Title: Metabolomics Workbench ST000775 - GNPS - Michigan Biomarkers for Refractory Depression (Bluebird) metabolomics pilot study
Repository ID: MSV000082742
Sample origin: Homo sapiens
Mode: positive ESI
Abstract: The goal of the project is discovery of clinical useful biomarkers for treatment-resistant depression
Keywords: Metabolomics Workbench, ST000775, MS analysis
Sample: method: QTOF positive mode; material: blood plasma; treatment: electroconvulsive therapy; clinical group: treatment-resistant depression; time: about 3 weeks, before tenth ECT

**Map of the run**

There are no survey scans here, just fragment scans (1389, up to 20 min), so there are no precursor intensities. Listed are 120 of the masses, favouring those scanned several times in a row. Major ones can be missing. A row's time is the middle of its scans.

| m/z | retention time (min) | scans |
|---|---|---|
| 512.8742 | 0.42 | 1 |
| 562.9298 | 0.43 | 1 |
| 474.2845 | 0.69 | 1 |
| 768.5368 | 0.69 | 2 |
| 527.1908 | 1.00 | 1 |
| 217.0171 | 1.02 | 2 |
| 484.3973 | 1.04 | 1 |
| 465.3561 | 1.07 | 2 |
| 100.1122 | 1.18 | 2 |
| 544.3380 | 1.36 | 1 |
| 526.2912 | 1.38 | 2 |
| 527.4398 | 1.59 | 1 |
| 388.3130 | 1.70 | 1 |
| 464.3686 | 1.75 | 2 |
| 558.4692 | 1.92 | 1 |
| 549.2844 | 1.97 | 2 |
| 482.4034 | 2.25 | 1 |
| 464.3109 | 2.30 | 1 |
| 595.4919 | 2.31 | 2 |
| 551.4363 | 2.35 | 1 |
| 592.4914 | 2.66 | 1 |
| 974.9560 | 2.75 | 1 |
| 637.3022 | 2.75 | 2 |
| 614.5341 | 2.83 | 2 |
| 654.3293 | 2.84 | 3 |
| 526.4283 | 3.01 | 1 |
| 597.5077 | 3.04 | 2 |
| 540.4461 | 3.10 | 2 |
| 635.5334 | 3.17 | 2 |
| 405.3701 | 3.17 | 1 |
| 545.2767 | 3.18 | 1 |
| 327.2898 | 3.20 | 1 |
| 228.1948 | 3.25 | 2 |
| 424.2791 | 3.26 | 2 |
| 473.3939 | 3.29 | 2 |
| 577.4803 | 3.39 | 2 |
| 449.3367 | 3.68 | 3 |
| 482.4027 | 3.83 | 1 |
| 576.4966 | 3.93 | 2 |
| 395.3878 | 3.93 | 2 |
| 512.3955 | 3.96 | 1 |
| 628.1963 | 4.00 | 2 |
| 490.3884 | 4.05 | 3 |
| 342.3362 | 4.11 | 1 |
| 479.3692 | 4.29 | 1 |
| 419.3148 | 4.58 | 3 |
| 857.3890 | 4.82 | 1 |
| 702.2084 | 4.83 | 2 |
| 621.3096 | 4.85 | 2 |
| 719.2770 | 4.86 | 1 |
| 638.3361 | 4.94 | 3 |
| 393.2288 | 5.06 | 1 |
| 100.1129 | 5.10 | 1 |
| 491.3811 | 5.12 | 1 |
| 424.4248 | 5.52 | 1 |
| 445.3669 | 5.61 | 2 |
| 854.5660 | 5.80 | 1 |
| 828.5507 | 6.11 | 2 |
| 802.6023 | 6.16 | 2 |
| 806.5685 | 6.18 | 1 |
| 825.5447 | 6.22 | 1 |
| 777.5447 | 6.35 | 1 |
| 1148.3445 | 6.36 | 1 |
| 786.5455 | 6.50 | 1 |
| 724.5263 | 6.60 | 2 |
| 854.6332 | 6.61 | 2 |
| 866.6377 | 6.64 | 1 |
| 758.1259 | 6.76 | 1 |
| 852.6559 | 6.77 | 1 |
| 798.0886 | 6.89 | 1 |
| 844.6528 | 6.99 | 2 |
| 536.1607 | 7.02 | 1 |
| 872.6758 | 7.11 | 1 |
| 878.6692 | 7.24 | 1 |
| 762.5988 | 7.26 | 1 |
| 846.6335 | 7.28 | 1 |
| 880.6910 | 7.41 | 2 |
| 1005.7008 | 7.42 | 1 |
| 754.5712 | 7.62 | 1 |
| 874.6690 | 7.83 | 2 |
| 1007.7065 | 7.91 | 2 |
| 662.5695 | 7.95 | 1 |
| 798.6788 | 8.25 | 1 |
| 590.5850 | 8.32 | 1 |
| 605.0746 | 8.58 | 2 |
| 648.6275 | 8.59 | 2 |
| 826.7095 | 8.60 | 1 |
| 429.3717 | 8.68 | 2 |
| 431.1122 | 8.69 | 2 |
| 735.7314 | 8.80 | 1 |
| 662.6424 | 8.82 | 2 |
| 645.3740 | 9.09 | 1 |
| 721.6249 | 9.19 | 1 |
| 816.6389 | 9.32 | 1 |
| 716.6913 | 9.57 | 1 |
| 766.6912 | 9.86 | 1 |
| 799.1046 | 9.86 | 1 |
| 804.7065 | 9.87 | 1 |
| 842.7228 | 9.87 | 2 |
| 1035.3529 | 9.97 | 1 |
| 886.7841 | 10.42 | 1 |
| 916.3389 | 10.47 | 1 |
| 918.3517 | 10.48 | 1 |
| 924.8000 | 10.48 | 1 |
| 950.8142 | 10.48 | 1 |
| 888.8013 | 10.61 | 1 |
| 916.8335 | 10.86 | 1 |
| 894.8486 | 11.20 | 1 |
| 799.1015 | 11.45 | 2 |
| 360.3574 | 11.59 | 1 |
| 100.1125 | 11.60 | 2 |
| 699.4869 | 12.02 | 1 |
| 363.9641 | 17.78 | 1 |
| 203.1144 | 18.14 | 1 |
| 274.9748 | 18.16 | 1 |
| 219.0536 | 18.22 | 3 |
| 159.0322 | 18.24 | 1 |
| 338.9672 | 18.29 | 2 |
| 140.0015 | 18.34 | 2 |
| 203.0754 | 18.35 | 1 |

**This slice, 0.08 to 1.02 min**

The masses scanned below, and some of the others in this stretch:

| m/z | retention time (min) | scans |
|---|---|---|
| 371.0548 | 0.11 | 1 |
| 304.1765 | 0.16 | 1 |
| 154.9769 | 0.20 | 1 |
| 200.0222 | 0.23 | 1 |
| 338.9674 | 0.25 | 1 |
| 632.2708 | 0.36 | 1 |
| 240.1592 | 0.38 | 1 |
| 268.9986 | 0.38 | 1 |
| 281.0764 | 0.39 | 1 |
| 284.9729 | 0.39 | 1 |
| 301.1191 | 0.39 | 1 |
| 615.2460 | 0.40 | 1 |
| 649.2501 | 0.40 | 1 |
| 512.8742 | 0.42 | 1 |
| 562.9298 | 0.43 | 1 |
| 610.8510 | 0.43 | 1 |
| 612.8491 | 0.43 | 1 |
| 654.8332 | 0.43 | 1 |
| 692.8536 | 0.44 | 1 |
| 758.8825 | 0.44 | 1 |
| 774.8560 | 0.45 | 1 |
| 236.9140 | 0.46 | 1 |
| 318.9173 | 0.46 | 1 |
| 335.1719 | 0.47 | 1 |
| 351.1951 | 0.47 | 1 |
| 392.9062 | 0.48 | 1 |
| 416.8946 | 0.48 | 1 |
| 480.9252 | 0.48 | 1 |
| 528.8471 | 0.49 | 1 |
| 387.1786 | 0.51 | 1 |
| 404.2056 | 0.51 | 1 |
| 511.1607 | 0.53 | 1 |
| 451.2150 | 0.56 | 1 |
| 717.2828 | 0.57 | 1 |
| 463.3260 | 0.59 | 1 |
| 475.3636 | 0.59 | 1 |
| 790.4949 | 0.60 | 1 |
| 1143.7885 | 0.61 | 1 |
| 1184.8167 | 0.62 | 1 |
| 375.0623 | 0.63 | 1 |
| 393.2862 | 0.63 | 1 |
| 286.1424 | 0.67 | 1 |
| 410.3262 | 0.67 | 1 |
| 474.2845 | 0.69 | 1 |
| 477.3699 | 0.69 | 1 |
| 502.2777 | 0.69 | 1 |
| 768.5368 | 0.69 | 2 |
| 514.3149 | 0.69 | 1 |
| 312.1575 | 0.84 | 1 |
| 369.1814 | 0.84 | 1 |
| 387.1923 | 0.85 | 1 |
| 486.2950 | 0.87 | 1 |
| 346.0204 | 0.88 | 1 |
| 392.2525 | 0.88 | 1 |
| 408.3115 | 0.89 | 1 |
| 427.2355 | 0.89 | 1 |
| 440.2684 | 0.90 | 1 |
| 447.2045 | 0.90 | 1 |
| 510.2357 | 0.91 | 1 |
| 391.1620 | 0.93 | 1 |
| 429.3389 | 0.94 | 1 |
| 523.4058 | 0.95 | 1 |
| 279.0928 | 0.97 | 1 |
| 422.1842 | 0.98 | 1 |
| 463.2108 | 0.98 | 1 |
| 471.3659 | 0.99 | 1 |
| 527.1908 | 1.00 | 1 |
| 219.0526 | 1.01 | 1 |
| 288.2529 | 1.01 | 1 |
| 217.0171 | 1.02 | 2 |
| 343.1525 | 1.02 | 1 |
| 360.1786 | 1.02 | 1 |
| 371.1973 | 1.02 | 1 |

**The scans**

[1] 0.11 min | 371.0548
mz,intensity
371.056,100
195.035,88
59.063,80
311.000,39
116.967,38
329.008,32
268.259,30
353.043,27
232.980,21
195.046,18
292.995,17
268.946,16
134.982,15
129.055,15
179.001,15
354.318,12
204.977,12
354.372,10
Mass differences fit C3H6 to 329.008. Fragments with one fitting formula: 129.055 C6H9O3+.

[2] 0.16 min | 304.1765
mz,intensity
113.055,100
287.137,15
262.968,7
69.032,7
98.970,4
Ion formula probably C14H26NO6+. Much of the strong signal is not assigned to this ion.

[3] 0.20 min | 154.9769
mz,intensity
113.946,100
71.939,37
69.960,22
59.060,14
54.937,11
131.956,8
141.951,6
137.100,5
Reads as inorganic or metal-containing ion.

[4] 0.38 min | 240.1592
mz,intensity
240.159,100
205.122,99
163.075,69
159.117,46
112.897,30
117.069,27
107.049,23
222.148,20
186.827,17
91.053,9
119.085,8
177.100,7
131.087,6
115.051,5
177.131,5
Not annotated.

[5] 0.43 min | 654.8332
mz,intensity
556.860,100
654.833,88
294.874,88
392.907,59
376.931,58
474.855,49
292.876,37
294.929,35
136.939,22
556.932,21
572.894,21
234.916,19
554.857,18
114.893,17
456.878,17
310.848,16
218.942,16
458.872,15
Reads as inorganic or metal-containing ion.

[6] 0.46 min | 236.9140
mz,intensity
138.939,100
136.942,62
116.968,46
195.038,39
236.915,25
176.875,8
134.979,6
Reads as inorganic or metal-containing ion.

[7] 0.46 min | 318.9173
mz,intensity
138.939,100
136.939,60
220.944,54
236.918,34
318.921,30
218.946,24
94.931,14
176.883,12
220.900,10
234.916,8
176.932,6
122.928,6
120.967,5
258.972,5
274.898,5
Reads as inorganic or metal-containing ion.

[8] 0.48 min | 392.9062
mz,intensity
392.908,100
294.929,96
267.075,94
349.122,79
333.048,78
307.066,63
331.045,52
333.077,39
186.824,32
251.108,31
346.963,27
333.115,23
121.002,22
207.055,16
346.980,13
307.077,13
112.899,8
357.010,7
Reads as inorganic or metal-containing ion. This scan alone may not settle the call.

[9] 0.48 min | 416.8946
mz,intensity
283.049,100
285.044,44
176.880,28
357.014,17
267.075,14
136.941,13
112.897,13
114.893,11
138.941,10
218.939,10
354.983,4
Reads as inorganic or metal-containing ion. This scan alone may not settle the call.

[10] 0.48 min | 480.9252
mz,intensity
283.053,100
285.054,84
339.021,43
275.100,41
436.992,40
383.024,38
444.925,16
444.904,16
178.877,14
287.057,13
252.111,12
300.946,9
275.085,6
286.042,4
Reads as inorganic or metal-containing ion. This scan alone may not settle the call.

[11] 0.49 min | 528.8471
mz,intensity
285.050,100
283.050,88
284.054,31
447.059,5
Reads as inorganic or metal-containing ion. This scan alone may not settle the call.

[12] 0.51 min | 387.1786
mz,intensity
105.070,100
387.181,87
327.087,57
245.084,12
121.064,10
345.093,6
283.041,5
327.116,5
Tentatively Cc1ccc(C2OC3COC(c4ccc(C)cc4)OC3C(C(O)CO)O2)cc1 (C22H26O6, [M+H]+).
Fragment ions:
387.181 = precursor
105.070 = C8H9+
Ranked candidates for C22H26O6 [M+H]+:
Cc1ccc(C2OC3COC(c4ccc(C)cc4)OC3C(C(O)CO)O2)cc1 0.67
not listed 0.33

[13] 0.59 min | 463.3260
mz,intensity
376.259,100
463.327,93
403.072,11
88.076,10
Fragments with one fitting formula: 88.076 C4H10NO+. Ranked ion formulas (unconfirmed): C25H43N4O4+, score 0.12.

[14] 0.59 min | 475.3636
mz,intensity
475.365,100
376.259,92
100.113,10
Fragments with one fitting formula: 100.113 C6H14N+. Ranked ion formulas (unconfirmed): C27H47N4O3+, score 0.43.

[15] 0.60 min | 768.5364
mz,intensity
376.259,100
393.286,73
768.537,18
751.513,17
Tentatively CC(C)(C)C(=O)Nc1cc(NC(=O)C(C)(C)C)cc(NC(=O)C(C)(C)C)c1 (C21H33N3O3, [2M+NH4]+). Likely class: Benzene and substituted derivatives. This ion alone may not settle the call.
Fragment ions:
768.537 = precursor
751.513 = C42H67N6O6+ (NH3 lost)

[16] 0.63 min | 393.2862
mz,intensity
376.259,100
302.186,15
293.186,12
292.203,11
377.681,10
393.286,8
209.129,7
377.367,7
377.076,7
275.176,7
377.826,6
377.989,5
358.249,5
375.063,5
Elutes with scan 15, and the two masses fit one molecule, C21H33N3O3, as [2M+NH4]+ there and [M+NH4]+ here. Tentatively CC(C)(C)C(=O)Nc1cc(NC(=O)C(C)(C)C)cc(NC(=O)C(C)(C)C)c1 (C21H33N3O3, [M+NH4]+).
Fragment ions:
393.286 = precursor
376.259 = C21H34N3O3+ (NH3 lost)
358.249 = C21H32N3O2+ (H2O + NH3 lost)
293.186 = C16H25N2O3+
292.203 = C16H26N3O2+
275.176 = C16H23N2O2+
209.129 = C11H17N2O2+
Ranked candidates for C21H33N3O3 [M+NH4]+:
CC(C)(C)C(=O)Nc1cc(NC(=O)C(C)(C)C)cc(NC(=O)C(C)(C)C)c1 0.62
N-[3,5-bis(2-methylbutanoylamino)phenyl]-2-methylbutanamide, CCC(C)C(=O)Nc1cc(NC(=O)C(C)CC)cc(NC(=O)C(C)CC)c1 0.05
not listed 0.33

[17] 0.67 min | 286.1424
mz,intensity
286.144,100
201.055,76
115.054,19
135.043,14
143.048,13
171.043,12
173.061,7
Neutral formula C17H19NO3 ([M+H]+); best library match Piperine, SMILES O=C(C=CC=Cc1ccc2c(c1)OCO2)N1CCCCC1. Stereochemistry is not determined.
Fragment ions:
286.144 = precursor
201.055 = C12H9O3+ (*C(=O)C=CC=Cc1ccc2c(c1)OCO2)
173.061 = C11H9O2+ (*C=CC=Cc1ccc2c(c1)OCO2)
115.054 = C9H7+

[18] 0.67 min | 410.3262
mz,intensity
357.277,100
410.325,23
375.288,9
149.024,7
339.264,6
Ion formula C24H44NO4+; adduct and structure open. This scan alone may not settle the call.

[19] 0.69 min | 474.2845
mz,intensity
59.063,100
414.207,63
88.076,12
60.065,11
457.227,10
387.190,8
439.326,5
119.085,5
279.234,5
Fragments with one fitting formula: 119.085 C9H11+, 88.076 C4H10NO+.

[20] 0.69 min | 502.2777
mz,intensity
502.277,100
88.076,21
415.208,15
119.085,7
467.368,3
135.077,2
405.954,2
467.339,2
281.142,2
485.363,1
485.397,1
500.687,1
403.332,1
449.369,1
Fragments with one fitting formula: 119.085 C9H11+, 88.076 C4H10NO+.

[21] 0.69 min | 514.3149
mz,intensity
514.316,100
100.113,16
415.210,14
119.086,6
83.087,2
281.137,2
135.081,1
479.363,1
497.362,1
Ranked ion formulas (unconfirmed): C30H44NO6+, score 0.55. Assuming C30H44NO6+: assigned ions: 415.210 C24H31O6+, 135.081 C9H11O+, 119.086 C9H11+, 100.113 C6H14N+.

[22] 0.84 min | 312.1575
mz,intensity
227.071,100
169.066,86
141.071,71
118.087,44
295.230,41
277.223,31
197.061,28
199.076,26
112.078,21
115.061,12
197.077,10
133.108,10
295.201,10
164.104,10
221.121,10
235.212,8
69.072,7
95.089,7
Ranked ion formulas (unconfirmed): C19H22NO3+, score 0.54. The first would be C19H21NO3 as [M+H]+. Assuming C19H22NO3+: fragments: 227.071 C14H11O3+, 199.076 C13H11O2+, 197.061 C13H9O2+, 169.066 C12H9O+, 141.071 C11H9+, 118.087 C5H12NO2+.

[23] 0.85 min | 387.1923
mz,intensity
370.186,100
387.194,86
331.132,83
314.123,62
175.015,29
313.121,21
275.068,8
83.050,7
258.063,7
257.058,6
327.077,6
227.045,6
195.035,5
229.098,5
Mass differences fit C4H8 to 331.132. Fragments with one fitting formula: 83.050 C5H7O+.

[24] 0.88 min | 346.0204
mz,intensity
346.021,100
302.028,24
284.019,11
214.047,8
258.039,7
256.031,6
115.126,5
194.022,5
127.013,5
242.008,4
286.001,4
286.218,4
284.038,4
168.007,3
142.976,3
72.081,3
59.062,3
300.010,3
Reads as metal adduct ion.

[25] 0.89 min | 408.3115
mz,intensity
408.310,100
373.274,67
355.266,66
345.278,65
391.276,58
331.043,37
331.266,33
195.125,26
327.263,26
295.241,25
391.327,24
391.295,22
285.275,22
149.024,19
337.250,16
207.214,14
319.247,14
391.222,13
Ion formula probably C24H42NO4+.

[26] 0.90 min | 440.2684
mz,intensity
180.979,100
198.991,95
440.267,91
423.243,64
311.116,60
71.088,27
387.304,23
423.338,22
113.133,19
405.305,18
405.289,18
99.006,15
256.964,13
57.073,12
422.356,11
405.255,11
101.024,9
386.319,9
Mass differences fit NH3 to 423.243. Fragments with one fitting formula: 113.133 C8H17+, 101.024 C4H5O3+.

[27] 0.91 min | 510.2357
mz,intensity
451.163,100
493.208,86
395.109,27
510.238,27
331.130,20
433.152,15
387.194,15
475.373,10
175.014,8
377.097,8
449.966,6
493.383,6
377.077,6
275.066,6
Ion formula probably C22H42NO8P2+. This scan alone may not settle the call.

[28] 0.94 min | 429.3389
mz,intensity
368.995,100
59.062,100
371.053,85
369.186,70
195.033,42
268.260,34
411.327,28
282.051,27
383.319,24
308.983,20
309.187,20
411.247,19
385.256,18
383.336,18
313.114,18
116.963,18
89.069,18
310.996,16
Mass differences fit CH2O2 to 383.336.

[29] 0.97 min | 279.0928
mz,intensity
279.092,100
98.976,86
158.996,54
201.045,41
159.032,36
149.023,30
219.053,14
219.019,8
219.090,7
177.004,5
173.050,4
Ion formula C18H16OP+; adduct and structure open. Much of the strong signal is not assigned to this ion.

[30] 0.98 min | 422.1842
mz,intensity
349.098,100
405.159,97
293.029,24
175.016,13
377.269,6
Mass differences fit NH3 to 405.159.

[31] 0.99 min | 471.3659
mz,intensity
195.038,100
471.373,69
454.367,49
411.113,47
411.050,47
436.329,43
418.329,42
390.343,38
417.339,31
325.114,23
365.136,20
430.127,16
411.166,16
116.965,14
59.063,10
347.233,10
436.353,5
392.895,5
Mass differences fit H2O + NH3 to 436.329, 3 H2O to 417.339.

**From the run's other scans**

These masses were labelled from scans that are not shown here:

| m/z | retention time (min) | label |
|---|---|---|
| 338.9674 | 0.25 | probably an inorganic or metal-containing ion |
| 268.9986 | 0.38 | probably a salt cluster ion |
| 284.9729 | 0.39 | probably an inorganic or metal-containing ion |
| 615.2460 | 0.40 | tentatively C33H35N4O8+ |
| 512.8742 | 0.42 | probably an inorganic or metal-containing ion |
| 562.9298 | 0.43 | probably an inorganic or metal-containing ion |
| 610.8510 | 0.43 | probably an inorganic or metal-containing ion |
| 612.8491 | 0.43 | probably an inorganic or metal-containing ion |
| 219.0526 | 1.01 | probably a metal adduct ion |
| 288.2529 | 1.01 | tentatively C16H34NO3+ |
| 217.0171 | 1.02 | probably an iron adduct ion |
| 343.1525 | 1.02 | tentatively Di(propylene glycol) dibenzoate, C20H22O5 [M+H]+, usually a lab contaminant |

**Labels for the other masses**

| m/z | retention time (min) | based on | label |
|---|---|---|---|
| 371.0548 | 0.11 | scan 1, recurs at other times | unknown (perhaps background, or a peak's tail) |
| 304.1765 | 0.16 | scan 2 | tentatively C14H26NO6+ (the spectrum may be mixed) |
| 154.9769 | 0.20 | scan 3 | probably an inorganic or metal-containing ion |
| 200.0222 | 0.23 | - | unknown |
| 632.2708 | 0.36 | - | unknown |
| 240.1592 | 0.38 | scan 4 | unknown |
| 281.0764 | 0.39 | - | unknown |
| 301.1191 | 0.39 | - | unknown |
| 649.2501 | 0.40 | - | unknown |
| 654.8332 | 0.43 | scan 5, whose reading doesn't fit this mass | unknown |
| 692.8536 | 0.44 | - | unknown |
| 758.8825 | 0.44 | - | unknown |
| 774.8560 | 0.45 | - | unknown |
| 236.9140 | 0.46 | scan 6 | probably an inorganic or metal-containing ion |
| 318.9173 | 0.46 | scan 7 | probably an inorganic or metal-containing ion |
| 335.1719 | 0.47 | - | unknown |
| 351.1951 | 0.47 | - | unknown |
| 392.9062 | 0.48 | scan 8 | probably an inorganic or metal-containing ion |
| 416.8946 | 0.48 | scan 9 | probably an inorganic or metal-containing ion |
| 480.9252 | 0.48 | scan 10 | probably an inorganic or metal-containing ion |
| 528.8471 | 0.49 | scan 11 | probably an inorganic or metal-containing ion |
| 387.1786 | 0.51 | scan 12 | tentatively Cc1ccc(C2OC3COC(c4ccc(C)cc4)OC3C(C(O)CO)O2)cc1, C22H26O6 [M+H]+ |
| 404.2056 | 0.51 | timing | probably [M+NH4]+ of the molecule that gives 387.1786 (C22H26O6) |
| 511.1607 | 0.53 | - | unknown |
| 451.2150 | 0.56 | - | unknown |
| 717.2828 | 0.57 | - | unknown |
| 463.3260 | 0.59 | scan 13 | unknown |
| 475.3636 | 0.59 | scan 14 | unknown |
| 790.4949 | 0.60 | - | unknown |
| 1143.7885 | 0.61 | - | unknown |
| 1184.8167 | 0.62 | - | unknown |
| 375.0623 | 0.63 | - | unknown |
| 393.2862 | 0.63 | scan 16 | tentatively CC(C)(C)C(=O)Nc1cc(NC(=O)C(C)(C)C)cc(NC(=O)C(C)(C)C)c1, C21H33N3O3 [M+NH4]+, usually a lab contaminant |
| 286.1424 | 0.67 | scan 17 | putatively Piperine, C17H19NO3 [M+H]+ |
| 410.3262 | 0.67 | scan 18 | probably C24H44NO4+ |
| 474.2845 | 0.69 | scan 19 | unknown |
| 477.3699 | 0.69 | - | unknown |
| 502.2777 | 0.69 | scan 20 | unknown |
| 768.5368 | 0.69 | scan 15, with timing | probably [2M+NH4]+ of the molecule that gives 393.2862 (C21H33N3O3), usually a lab contaminant |
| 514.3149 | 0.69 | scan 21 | unknown |
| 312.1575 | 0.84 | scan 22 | unknown |
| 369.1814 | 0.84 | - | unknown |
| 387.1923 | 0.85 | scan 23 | unknown |
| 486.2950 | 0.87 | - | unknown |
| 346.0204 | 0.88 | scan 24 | probably a metal adduct ion |
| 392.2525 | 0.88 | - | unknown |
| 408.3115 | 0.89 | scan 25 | tentatively C24H42NO4+ |
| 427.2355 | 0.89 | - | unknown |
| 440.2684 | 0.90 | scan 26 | unknown |
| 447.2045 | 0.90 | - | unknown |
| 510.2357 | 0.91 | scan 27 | tentatively C22H42NO8P2+ |
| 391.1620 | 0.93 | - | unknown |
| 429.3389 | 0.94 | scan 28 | unknown |
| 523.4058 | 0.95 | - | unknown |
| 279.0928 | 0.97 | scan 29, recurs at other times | probably C18H16OP+ (the spectrum may be mixed) (perhaps background, or a peak's tail) |
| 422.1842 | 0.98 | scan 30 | unknown |
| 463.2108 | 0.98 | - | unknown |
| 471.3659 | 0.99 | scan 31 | unknown |
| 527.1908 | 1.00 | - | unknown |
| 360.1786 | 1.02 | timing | probably [M+NH4]+ of the molecule that gives 343.1525 (tentatively Di(propylene glycol) dibenzoate), usually a lab contaminant |
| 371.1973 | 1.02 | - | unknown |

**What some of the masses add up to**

- At 0.51 min, 2 masses probably come from one molecule, tentatively Cc1ccc(C2OC3COC(c4ccc(C)cc4)OC3C(C(O)CO)O2)cc1 (C22H26O6): 387.1786 [M+H]+ and 404.2056 [M+NH4]+.
- At 0.63 min, 2 masses probably come from one molecule, tentatively CC(C)(C)C(=O)Nc1cc(NC(=O)C(C)(C)C)cc(NC(=O)C(C)(C)C)c1 (C21H33N3O3), usually a lab contaminant: 393.2862 [M+NH4]+ and 768.5368 [2M+NH4]+.
- At 1.02 min, 2 masses probably come from one molecule, tentatively Di(propylene glycol) dibenzoate (C20H22O5), usually a lab contaminant: 343.1525 [M+H]+ and 360.1786 [M+NH4]+.